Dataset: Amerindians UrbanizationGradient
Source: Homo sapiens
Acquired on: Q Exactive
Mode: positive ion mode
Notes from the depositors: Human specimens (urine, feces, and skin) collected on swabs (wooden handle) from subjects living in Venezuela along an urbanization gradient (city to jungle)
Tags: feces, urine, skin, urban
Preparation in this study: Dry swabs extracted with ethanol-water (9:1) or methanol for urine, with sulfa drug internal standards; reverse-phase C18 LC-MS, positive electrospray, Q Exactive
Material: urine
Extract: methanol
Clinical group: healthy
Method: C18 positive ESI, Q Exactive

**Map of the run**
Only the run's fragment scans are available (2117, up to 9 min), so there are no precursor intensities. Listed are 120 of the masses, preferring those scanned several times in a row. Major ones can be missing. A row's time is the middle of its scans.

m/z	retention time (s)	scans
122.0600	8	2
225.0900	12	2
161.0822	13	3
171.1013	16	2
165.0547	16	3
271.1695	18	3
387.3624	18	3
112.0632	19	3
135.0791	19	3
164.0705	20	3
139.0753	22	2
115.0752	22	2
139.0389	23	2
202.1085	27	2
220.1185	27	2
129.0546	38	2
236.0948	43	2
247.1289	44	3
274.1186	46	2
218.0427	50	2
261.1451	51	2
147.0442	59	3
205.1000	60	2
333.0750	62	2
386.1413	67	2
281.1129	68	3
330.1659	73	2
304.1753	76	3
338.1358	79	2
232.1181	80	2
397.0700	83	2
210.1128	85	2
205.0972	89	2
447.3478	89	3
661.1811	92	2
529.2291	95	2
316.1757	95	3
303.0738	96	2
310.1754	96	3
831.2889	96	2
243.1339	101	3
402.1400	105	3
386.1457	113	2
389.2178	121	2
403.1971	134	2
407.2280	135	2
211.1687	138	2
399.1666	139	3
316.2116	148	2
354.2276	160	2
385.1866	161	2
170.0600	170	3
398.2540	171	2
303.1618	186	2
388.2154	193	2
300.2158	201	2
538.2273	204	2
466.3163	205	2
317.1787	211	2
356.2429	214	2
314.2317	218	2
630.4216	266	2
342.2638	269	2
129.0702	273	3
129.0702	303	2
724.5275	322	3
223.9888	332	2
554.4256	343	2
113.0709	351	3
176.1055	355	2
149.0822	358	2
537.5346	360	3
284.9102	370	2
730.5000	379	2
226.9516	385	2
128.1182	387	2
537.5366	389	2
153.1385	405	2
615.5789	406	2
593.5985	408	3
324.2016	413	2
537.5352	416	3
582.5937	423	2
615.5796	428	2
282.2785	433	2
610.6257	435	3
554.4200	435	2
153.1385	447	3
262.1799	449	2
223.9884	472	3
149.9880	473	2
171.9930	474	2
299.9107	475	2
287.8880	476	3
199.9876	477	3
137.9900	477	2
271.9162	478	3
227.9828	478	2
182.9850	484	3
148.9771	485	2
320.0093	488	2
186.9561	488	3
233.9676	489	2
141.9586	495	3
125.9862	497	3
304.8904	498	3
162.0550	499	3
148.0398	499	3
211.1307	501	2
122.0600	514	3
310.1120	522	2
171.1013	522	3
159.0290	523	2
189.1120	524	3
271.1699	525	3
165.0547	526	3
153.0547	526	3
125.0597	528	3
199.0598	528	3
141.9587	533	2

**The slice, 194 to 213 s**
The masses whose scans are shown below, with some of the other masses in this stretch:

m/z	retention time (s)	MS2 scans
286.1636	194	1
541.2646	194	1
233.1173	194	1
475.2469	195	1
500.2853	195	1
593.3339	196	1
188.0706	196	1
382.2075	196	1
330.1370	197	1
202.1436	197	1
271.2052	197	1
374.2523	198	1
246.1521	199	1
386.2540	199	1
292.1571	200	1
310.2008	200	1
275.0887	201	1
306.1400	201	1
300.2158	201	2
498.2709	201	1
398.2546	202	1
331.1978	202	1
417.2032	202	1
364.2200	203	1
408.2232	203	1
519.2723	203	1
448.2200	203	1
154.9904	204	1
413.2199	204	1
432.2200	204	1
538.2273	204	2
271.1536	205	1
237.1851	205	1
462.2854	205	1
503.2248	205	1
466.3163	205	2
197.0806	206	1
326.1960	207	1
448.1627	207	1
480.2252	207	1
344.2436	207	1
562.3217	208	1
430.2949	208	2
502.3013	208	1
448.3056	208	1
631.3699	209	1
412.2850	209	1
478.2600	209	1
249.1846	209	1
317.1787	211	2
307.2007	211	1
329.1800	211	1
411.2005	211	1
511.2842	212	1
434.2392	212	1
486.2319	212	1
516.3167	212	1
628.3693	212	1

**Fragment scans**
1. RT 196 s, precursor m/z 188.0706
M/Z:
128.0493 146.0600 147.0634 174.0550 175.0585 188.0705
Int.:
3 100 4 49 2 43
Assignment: The ion is C11H10NO2+.
Peak assignments: 146.0600 = C9H8NO+ (C2H2O lost); 174.0550 = C10H8NO2+ (CH2 lost); 188.0705 = C11H10NO2+ precursor

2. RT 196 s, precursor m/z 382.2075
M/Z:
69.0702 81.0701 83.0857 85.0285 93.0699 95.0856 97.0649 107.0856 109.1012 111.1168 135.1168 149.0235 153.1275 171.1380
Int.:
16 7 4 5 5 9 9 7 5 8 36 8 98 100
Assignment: C16H32NO9+; most likely C16H28O9 as [M+NH4]+. No structure assigned.
Peak assignments: 69.0702 = C5H9+; 81.0701 = C6H9+; 83.0857 = C6H11+; 85.0285 = C4H5O2+; 93.0699 = C7H9+; 95.0856 = C7H11+; 97.0649 = C6H9O+; 107.0856 = C8H11+; 109.1012 = C8H13+; 111.1168 = C8H15+; 135.1168 = C10H15+; 149.0235 = C8H5O3+; 153.1275 = C10H17O+; 171.1380 = C10H19O2+

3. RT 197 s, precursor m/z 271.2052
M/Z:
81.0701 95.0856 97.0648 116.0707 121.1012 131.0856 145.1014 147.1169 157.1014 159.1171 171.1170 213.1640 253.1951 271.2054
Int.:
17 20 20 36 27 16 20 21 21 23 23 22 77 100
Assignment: The ion is C19H27O+.
Peak assignments: 81.0701 = C6H9+ (C13H18O lost); 95.0856 = C7H11+ (C12H16O lost); 97.0648 = C6H9O+ (C13H18 lost); 121.1012 = C9H13+ (C10H14O lost); 131.0856 = C10H11+ (C9H16O lost); 145.1014 = C11H13+ (C8H14O lost); 147.1169 = C11H15+ (C8H12O lost); 157.1014 = C12H13+ (C7H14O lost); 159.1171 = C12H15+ (C7H12O lost); 171.1170 = C13H15+ (C6H12O lost); 213.1640 = C16H21+ (C3H6O lost); 253.1951 = C19H25+ (H2O lost); 271.2054 = C19H27O+ precursor

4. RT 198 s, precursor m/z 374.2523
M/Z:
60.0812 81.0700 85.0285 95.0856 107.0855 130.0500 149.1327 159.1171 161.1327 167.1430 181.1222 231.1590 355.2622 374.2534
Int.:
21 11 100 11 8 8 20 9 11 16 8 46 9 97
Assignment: Lipid: CAR 12:1;O2 (C19H35NO6, [M+H]+).
Peak assignments: 60.0812 = C3H10N+; 81.0700 = C6H9+; 85.0285 = C4H5O2+; 95.0856 = C7H11+; 107.0855 = C8H11+; 130.0500 = C5H8NO3+; 149.1327 = C11H17+; 159.1171 = C12H15+; 161.1327 = C12H17+; 167.1430 = C11H19O+; 181.1222 = C11H17O2+ (C8H19NO4 lost); 231.1590 = C12H23O4+ (C7H13NO2 lost); 374.2534 = C19H36NO6+ precursor

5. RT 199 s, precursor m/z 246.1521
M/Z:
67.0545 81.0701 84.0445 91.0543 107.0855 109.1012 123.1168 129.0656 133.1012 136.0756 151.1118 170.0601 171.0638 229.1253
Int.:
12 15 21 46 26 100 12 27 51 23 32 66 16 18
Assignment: The ion is C12H24NO2S+.
Peak assignments: 67.0545 = C5H7+ (C7H17NO2S lost); 81.0701 = C6H9+ (C6H15NO2S lost); 84.0445 = C4H6NO+ (C8H18OS lost); 91.0543 = C7H7+; 107.0855 = C8H11+; 109.1012 = C8H13+ (C4H11NO2S lost); 123.1168 = C9H15+ (C3H9NO2S lost); 133.1012 = C10H13+; 151.1118 = C10H15O+; 229.1253 = C12H21O2S+ (NH3 lost)

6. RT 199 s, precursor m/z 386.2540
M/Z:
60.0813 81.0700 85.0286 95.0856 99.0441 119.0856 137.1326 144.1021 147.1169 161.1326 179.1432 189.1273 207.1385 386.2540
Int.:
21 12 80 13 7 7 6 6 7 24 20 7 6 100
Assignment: Level 3: CAR 13:2;O2 | C20H35NO6 | [M+H]+. Only the carbons, unsaturation and extra oxygens of the chain are known.
Peak assignments: 60.0813 = C3H10N+; 81.0700 = C6H9+; 85.0286 = C4H5O2+; 95.0856 = C7H11+; 99.0441 = C5H7O2+; 119.0856 = C9H11+; 137.1326 = C10H17+; 144.1021 = C7H14NO2+; 147.1169 = C11H15+; 161.1326 = C12H17+; 179.1432 = C12H19O+; 189.1273 = C13H17O+; 207.1385 = C13H19O2+ (C7H17NO4 lost); 386.2540 = C20H36NO6+ precursor

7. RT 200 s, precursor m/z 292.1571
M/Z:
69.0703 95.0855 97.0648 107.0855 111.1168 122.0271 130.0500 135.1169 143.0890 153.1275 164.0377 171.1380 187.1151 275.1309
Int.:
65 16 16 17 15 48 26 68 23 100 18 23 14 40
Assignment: The ion is C13H26NO4S+. Likely class: Carboxylic acids and derivatives.
Peak assignments: 69.0703 = C5H9+; 95.0855 = C7H11+ (C6H15NO4S lost); 97.0648 = C6H9O+ (C7H17NO3S lost); 107.0855 = C8H11+; 111.1168 = C8H15+ (C5H11NO4S lost); 122.0271 = C3H8NO2S+ (C10H18O2 lost); 130.0500 = C5H8NO3+ (C8H18OS lost); 135.1169 = C10H15+; 143.0890 = C8H15S+ (C5H11NO4 lost); 153.1275 = C10H17O+ (C3H9NO3S lost); 164.0377 = C5H10NO3S+ (C8H16O lost); 171.1380 = C10H19O2+ (C3H7NO2S lost); 187.1151 = C10H19OS+ (C3H7NO3 lost); 275.1309 = C13H23O4S+ (NH3 lost)

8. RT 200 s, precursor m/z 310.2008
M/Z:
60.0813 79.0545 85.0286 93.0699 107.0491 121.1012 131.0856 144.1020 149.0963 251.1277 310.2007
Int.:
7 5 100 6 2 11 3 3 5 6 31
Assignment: Level 3: CAR 10:3 | C17H27NO4 | [M+H]+.
Peak assignments: 60.0813 = C3H10N+; 79.0545 = C6H7+; 85.0286 = C4H5O2+; 93.0699 = C7H9+; 121.1012 = C9H13+ (C8H15NO4 lost); 149.0963 = C10H13O+ (C7H15NO3 lost); 251.1277 = C14H19O4+ (C3H9N lost); 310.2007 = C17H28NO4+ precursor

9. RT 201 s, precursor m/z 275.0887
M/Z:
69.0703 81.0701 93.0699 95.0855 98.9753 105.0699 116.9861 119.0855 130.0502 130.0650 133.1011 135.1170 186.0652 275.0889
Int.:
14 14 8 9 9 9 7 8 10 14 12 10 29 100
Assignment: Fragments with one fitting formula: 135.1170 C10H15+, 133.1011 C10H13+, 130.0650 C9H8N+, 130.0502 C5H8NO3+, 119.0855 C9H11+, 105.0699 C8H9+, 95.0855 C7H11+, 93.0699 C7H9+, 81.0701 C6H9+, 69.0703 C5H9+. Formula: undetermined. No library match.

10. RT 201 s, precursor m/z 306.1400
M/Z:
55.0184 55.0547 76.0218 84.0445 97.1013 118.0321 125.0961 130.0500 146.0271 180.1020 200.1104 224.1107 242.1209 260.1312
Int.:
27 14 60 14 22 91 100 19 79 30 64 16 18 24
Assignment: Fragments with one fitting formula: 97.1013 C7H13+, 84.0445 C4H6NO+, 55.0547 C4H7+, 55.0184 C3H3O+. Formula: undetermined. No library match.

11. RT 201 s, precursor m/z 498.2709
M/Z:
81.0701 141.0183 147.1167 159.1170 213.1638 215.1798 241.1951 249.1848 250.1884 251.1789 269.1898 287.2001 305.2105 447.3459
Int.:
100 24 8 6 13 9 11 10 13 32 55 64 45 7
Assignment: C25H40NO9+; most likely C25H36O9 as [M+NH4]+. No structure assigned. Likely class: Steroids and steroid derivatives.
Candidates for C25H36O9 [M+NH4]+, with the chance of each: 11-Oxo-androsterone glucuronide, CC12CC(=O)C3C(CCC4CC(OC5OC(C(=O)O)C(O)C(O)C5O)CCC43C)C1CCC2=O (10%); something else (90%)
Peak assignments: 81.0701 = C6H9+; 141.0183 = C6H5O4+; 147.1167 = C11H15+; 159.1170 = C12H15+; 213.1638 = C16H21+; 215.1798 = C16H23+; 241.1951 = C18H25+; 249.1848 = C16H25O2+; 251.1789 = C19H23+; 269.1898 = C19H25O+; 287.2001 = C19H27O2+; 305.2105 = C19H29O3+ (C6H11NO6 lost)

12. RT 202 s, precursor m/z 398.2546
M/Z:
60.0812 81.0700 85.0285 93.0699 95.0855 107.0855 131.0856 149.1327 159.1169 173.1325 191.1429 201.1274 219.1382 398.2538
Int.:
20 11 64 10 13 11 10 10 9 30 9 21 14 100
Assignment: CAR 14:3;O2, C21H35NO6, [M+H]+; acylcarnitine by its class-specific fragments.
Peak assignments: 60.0812 = C3H10N+; 81.0700 = C6H9+; 85.0285 = C4H5O2+; 93.0699 = C7H9+; 95.0855 = C7H11+; 107.0855 = C8H11+; 131.0856 = C10H11+; 149.1327 = C11H17+; 159.1169 = C12H15+; 173.1325 = C13H17+; 191.1429 = C13H19O+; 201.1274 = C14H17O+; 219.1382 = C14H19O2+ (C7H17NO4 lost); 398.2538 = C21H36NO6+ precursor

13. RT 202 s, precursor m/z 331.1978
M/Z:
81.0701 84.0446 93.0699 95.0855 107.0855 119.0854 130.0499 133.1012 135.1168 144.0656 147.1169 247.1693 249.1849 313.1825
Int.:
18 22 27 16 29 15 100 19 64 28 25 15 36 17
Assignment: Fragments with one fitting formula: 147.1169 C11H15+, 144.0656 C6H10NO3+, 135.1168 C10H15+, 133.1012 C10H13+, 130.0499 C5H8NO3+, 119.0854 C9H11+, 107.0855 C8H11+, 95.0855 C7H11+, 93.0699 C7H9+, 84.0446 C4H6NO+, 81.0701 C6H9+. Formula: undetermined. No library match.

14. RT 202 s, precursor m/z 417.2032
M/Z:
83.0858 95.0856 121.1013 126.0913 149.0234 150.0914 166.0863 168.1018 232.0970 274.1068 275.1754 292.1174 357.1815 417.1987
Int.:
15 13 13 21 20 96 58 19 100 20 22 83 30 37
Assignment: Ion formula probably C22H29N2O6+.
Peak assignments: 83.0858 = C6H11+; 95.0856 = C7H11+; 121.1013 = C9H13+; 126.0913 = C7H12NO+; 149.0234 = C8H5O3+; 150.0914 = C9H12NO+; 166.0863 = C9H12NO2+; 168.1018 = C9H14NO2+; 232.0970 = C13H14NO3+ (C9H15NO3 lost); 274.1068 = C15H16NO4+ (C7H13NO2 lost); 275.1754 = C16H23N2O2+ (C6H6O4 lost); 292.1174 = C15H18NO5+ (C7H11NO lost); 357.1815 = C20H25N2O4+ (C2H4O2 lost); 417.1987 = C22H29N2O6+ precursor

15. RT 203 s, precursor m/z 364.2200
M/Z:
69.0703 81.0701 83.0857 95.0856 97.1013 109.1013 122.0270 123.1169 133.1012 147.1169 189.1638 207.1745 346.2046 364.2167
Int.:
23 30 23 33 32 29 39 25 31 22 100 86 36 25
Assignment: Fragments with one fitting formula: 147.1169 C11H15+, 133.1012 C10H13+, 123.1169 C9H15+, 109.1013 C8H13+, 97.1013 C7H13+, 95.0856 C7H11+, 83.0857 C6H11+, 81.0701 C6H9+, 69.0703 C5H9+. Formula: undetermined. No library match.

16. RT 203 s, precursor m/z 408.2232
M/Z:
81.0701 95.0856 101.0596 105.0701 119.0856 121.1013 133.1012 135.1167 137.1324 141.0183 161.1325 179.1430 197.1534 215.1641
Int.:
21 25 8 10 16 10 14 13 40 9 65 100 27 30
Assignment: C18H34NO9+; most likely C18H30O9 as [M+NH4]+. No structure assigned.
Peak assignments: 81.0701 = C6H9+; 95.0856 = C7H11+; 101.0596 = C5H9O2+; 105.0701 = C8H9+; 119.0856 = C9H11+; 121.1013 = C9H13+; 133.1012 = C10H13+; 135.1167 = C10H15+; 137.1324 = C10H17+; 141.0183 = C6H5O4+; 161.1325 = C12H17+; 179.1430 = C12H19O+; 197.1534 = C12H21O2+; 215.1641 = C12H23O3+ (C6H11NO6 lost)

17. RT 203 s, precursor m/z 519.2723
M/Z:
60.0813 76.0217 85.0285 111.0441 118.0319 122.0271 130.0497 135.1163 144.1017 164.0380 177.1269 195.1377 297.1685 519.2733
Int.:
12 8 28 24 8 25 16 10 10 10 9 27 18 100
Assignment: Fragments with one fitting formula: 135.1163 C10H15+, 130.0497 C5H8NO3+, 85.0285 C4H5O2+, 60.0813 C3H10N+. Formula: undetermined. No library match.

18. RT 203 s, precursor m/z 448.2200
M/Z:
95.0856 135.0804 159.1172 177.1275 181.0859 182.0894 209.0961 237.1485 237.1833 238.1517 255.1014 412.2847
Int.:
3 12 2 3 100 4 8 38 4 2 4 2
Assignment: Ion formula probably C20H34NO10+.
Peak assignments: 135.0804 = C9H11O+; 181.0859 = C10H13O3+; 209.0961 = C15H13O+; 237.1485 = C14H21O3+

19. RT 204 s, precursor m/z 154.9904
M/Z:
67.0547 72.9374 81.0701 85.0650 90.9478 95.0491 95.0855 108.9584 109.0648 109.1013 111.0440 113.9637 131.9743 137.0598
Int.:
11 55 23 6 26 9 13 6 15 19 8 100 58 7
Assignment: Reads as inorganic or metal-containing ion.

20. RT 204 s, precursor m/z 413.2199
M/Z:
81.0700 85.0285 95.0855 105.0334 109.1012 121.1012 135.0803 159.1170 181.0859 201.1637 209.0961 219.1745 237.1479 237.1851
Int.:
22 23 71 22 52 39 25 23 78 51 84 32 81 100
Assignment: Fragments with one fitting formula: 159.1170 C12H15+, 121.1012 C9H13+, 109.1012 C8H13+, 95.0855 C7H11+, 85.0285 C4H5O2+, 81.0700 C6H9+. Formula: undetermined. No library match.

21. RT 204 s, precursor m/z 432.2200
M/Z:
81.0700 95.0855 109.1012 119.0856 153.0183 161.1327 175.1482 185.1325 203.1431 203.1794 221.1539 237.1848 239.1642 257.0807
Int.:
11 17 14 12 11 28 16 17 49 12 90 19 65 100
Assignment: C20H34NO9+; most likely C20H30O9 as [M+NH4]+. No structure assigned.
Peak assignments: 81.0700 = C6H9+; 95.0855 = C7H11+; 109.1012 = C8H13+; 119.0856 = C9H11+; 153.0183 = C7H5O4+; 161.1327 = C12H17+; 175.1482 = C13H19+; 185.1325 = C14H17+; 203.1431 = C14H19O+; 203.1794 = C15H23+; 221.1539 = C14H21O2+; 237.1848 = C15H25O2+ (C5H9NO7 lost); 239.1642 = C14H23O3+ (C6H11NO6 lost)

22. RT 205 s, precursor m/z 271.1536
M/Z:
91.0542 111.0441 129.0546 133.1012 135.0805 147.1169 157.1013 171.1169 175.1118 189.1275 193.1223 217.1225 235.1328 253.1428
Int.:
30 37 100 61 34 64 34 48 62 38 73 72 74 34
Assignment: The ion is C14H23O5+.
Peak assignments: 91.0542 = C7H7+ (C7H16O5 lost); 111.0441 = C6H7O2+ (C8H16O3 lost); 129.0546 = C6H9O3+ (C8H14O2 lost); 133.1012 = C10H13+ (C4H10O5 lost); 135.0805 = C9H11O+ (C5H12O4 lost); 147.1169 = C11H15+ (C3H8O5 lost); 157.1013 = C12H13+; 171.1169 = C13H15+; 175.1118 = C12H15O+; 189.1275 = C13H17O+; 193.1223 = C12H17O2+ (C2H6O3 lost); 217.1225 = C14H17O2+ (3 H2O lost); 235.1328 = C14H19O3+ (2 H2O lost); 253.1428 = C14H21O4+ (H2O lost)

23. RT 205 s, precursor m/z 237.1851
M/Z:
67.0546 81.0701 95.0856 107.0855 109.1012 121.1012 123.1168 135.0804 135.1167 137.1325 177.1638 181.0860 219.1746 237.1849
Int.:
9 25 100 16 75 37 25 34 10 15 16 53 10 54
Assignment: The ion is C15H25O2+.
Peak assignments: 67.0546 = C5H7+ (C10H18O2 lost); 81.0701 = C6H9+ (C9H16O2 lost); 95.0856 = C7H11+ (C8H14O2 lost); 107.0855 = C8H11+ (C7H14O2 lost); 109.1012 = C8H13+ (C7H12O2 lost); 121.1012 = C9H13+ (C6H12O2 lost); 123.1168 = C9H15+ (C6H10O2 lost); 135.0804 = C9H11O+ (C6H14O lost); 135.1167 = C10H15+ (C5H10O2 lost); 137.1325 = C10H17+ (C5H8O2 lost); 177.1638 = C13H21+ (C2H4O2 lost); 219.1746 = C15H23O+ (H2O lost); 237.1849 = C15H25O2+ precursor

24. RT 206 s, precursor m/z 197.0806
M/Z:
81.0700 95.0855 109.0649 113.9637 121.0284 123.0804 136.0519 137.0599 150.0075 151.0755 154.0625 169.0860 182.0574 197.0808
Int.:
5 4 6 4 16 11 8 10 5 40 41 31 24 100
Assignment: C10H13O4+; most likely C10H12O4 as [M+H]+. No structure assigned.
Candidates for C10H12O4 [M+H]+, with the chance of each: 2,6-dimethoxy-3,5-dimethylcyclohexa-2,5-diene-1,4-dione, COC1=C(C)C(=O)C(C)=C(OC)C1=O (7%); Aurantiogliocladin, COC1=C(OC)C(=O)C(C)=C(C)C1=O (5%); 4,5-dimethoxy-3,6-dimethylcyclohexa-3,5-diene-1,2-dione, COC1=C(C)C(=O)C(=O)C(C)=C1OC (4%); something else (84%)
Peak assignments: 81.0700 = C6H9+ (C4H4O4 lost); 95.0855 = C7H11+ (C3H2O4 lost); 109.0649 = C7H9O+ (C3H4O3 lost); 121.0284 = C7H5O2+ (C3H8O2 lost); 123.0804 = C8H11O+ (C2H2O3 lost); 136.0519 = C8H8O2+•; 137.0599 = C8H9O2+ (C2H4O2 lost); 151.0755 = C9H11O2+ (CH2O2 lost); 154.0625 = C8H10O3+•; 169.0860 = C9H13O3+ (CO lost); 182.0574 = C9H10O4+•; 197.0808 = C10H13O4+ precursor

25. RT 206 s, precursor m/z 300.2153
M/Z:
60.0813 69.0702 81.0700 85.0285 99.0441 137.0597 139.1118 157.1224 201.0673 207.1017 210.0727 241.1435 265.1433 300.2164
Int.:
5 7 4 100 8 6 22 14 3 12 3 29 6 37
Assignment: Lipid: CAR 9:1 (C16H29NO4, [M+H]+).
Peak assignments: 60.0813 = C3H10N+; 69.0702 = C5H9+; 81.0700 = C6H9+; 85.0285 = C4H5O2+; 99.0441 = C5H7O2+; 137.0597 = C8H9O2+; 139.1118 = C9H15O+ (C7H15NO3 lost); 157.1224 = C9H17O2+ (C7H13NO2 lost); 241.1435 = C13H21O4+ (C3H9N lost); 300.2164 = C16H30NO4+ precursor

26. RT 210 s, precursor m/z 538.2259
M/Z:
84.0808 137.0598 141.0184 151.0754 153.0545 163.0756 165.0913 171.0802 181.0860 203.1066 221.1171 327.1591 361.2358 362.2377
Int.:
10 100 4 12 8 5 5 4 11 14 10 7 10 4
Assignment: Ion formula probably C26H36NO11+.
Peak assignments: 137.0598 = C8H9O2+; 151.0754 = C9H11O2+; 153.0545 = C8H9O3+; 163.0756 = C10H11O2+; 165.0913 = C10H13O2+; 171.0802 = C12H11O+; 181.0860 = C10H13O3+; 203.1066 = C13H15O2+; 221.1171 = C13H17O3+; 327.1591 = C20H23O4+; 361.2358 = C22H33O4+ (C4H3NO7 lost)

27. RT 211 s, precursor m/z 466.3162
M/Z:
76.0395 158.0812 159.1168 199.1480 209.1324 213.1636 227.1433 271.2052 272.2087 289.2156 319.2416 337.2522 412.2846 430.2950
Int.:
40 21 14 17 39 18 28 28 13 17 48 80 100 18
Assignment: C26H43NO6, seen as [M+H]+. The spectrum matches glycocholic acid, CC(CCC(=O)NCC(=O)O)C1CCC2C3C(O)CC4CC(O)CCC4(C)C3CC(O)C12C (MSI level 2).
Peak assignments: 76.0395 = C2H6NO2+; 158.0812 = C7H12NO3+ (piece *C(C)CCC(=O)NCC(=O)O); 159.1168 = C12H15+; 199.1480 = C15H19+; 209.1324 = C16H17+; 213.1636 = C16H21+; 227.1433 = C16H19O+; 319.2416 = C24H31+; 337.2522 = C24H33O+; 412.2846 = C26H38NO3+ (3 H2O lost); 430.2950 = C26H40NO4+ (2 H2O lost)

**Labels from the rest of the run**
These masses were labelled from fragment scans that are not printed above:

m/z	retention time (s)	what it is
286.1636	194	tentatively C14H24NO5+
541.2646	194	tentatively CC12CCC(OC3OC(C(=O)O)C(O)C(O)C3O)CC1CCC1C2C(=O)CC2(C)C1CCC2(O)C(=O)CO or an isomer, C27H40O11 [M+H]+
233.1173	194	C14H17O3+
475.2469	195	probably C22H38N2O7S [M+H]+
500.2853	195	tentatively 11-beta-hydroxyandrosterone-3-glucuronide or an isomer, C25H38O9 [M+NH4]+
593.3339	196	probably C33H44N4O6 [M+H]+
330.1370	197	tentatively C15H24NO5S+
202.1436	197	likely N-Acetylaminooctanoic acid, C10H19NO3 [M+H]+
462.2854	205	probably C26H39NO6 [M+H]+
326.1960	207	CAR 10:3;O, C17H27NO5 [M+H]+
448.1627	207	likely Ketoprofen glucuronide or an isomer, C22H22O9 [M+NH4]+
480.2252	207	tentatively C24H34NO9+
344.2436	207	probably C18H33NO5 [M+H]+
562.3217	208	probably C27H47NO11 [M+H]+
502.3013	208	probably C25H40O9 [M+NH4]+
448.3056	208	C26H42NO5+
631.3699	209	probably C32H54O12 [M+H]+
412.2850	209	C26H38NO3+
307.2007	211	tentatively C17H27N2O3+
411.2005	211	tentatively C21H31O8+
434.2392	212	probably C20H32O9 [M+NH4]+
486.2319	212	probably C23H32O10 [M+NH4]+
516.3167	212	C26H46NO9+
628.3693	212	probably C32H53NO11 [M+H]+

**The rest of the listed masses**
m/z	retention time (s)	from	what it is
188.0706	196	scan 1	C11H10NO2+
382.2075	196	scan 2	probably C16H28O9 [M+NH4]+
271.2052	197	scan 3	C19H27O+
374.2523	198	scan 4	CAR 12:1;O2, C19H35NO6 [M+H]+
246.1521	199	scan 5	C12H24NO2S+
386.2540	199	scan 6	CAR 13:2;O2, C20H35NO6 [M+H]+
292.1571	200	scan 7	C13H26NO4S+
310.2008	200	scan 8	CAR 10:3, C17H27NO4 [M+H]+
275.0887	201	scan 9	not assigned
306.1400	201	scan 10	not assigned
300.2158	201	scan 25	CAR 9:1, C16H29NO4 [M+H]+
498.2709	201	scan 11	probably C25H36O9 [M+NH4]+
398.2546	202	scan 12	CAR 14:3;O2, C21H35NO6 [M+H]+
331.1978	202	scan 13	not assigned
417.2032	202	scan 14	tentatively C22H29N2O6+
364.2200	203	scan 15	not assigned
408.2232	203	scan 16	probably C18H30O9 [M+NH4]+
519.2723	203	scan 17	not assigned
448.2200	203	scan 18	tentatively C20H34NO10+
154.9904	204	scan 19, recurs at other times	probably an inorganic or metal-containing ion (perhaps background, or a peak's tail)
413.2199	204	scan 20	not assigned
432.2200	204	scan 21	probably C20H30O9 [M+NH4]+
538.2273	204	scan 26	tentatively C26H36NO11+
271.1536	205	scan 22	C14H23O5+
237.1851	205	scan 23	C15H25O2+
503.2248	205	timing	probably [M+Na]+ of the molecule that gives 498.2709 (C25H36O9)
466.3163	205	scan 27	putatively glycocholic acid, C26H43NO6 [M+H]+
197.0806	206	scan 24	probably C10H12O4 [M+H]+
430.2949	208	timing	probably [M+H-2H2O]+ of the molecule that gives 466.3163 (putatively glycocholic acid)
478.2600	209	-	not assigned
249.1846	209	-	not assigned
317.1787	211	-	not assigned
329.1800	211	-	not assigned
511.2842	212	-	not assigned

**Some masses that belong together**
- At 201 s, 2 masses probably come from one molecule, C25H36O9: 498.2709 [M+NH4]+ and 503.2248 [M+Na]+.
- At 205 s, 2 masses probably come from one molecule, putatively glycocholic acid (C26H43NO6): 466.3163 [M+H]+ and 430.2949 [M+H-2H2O]+.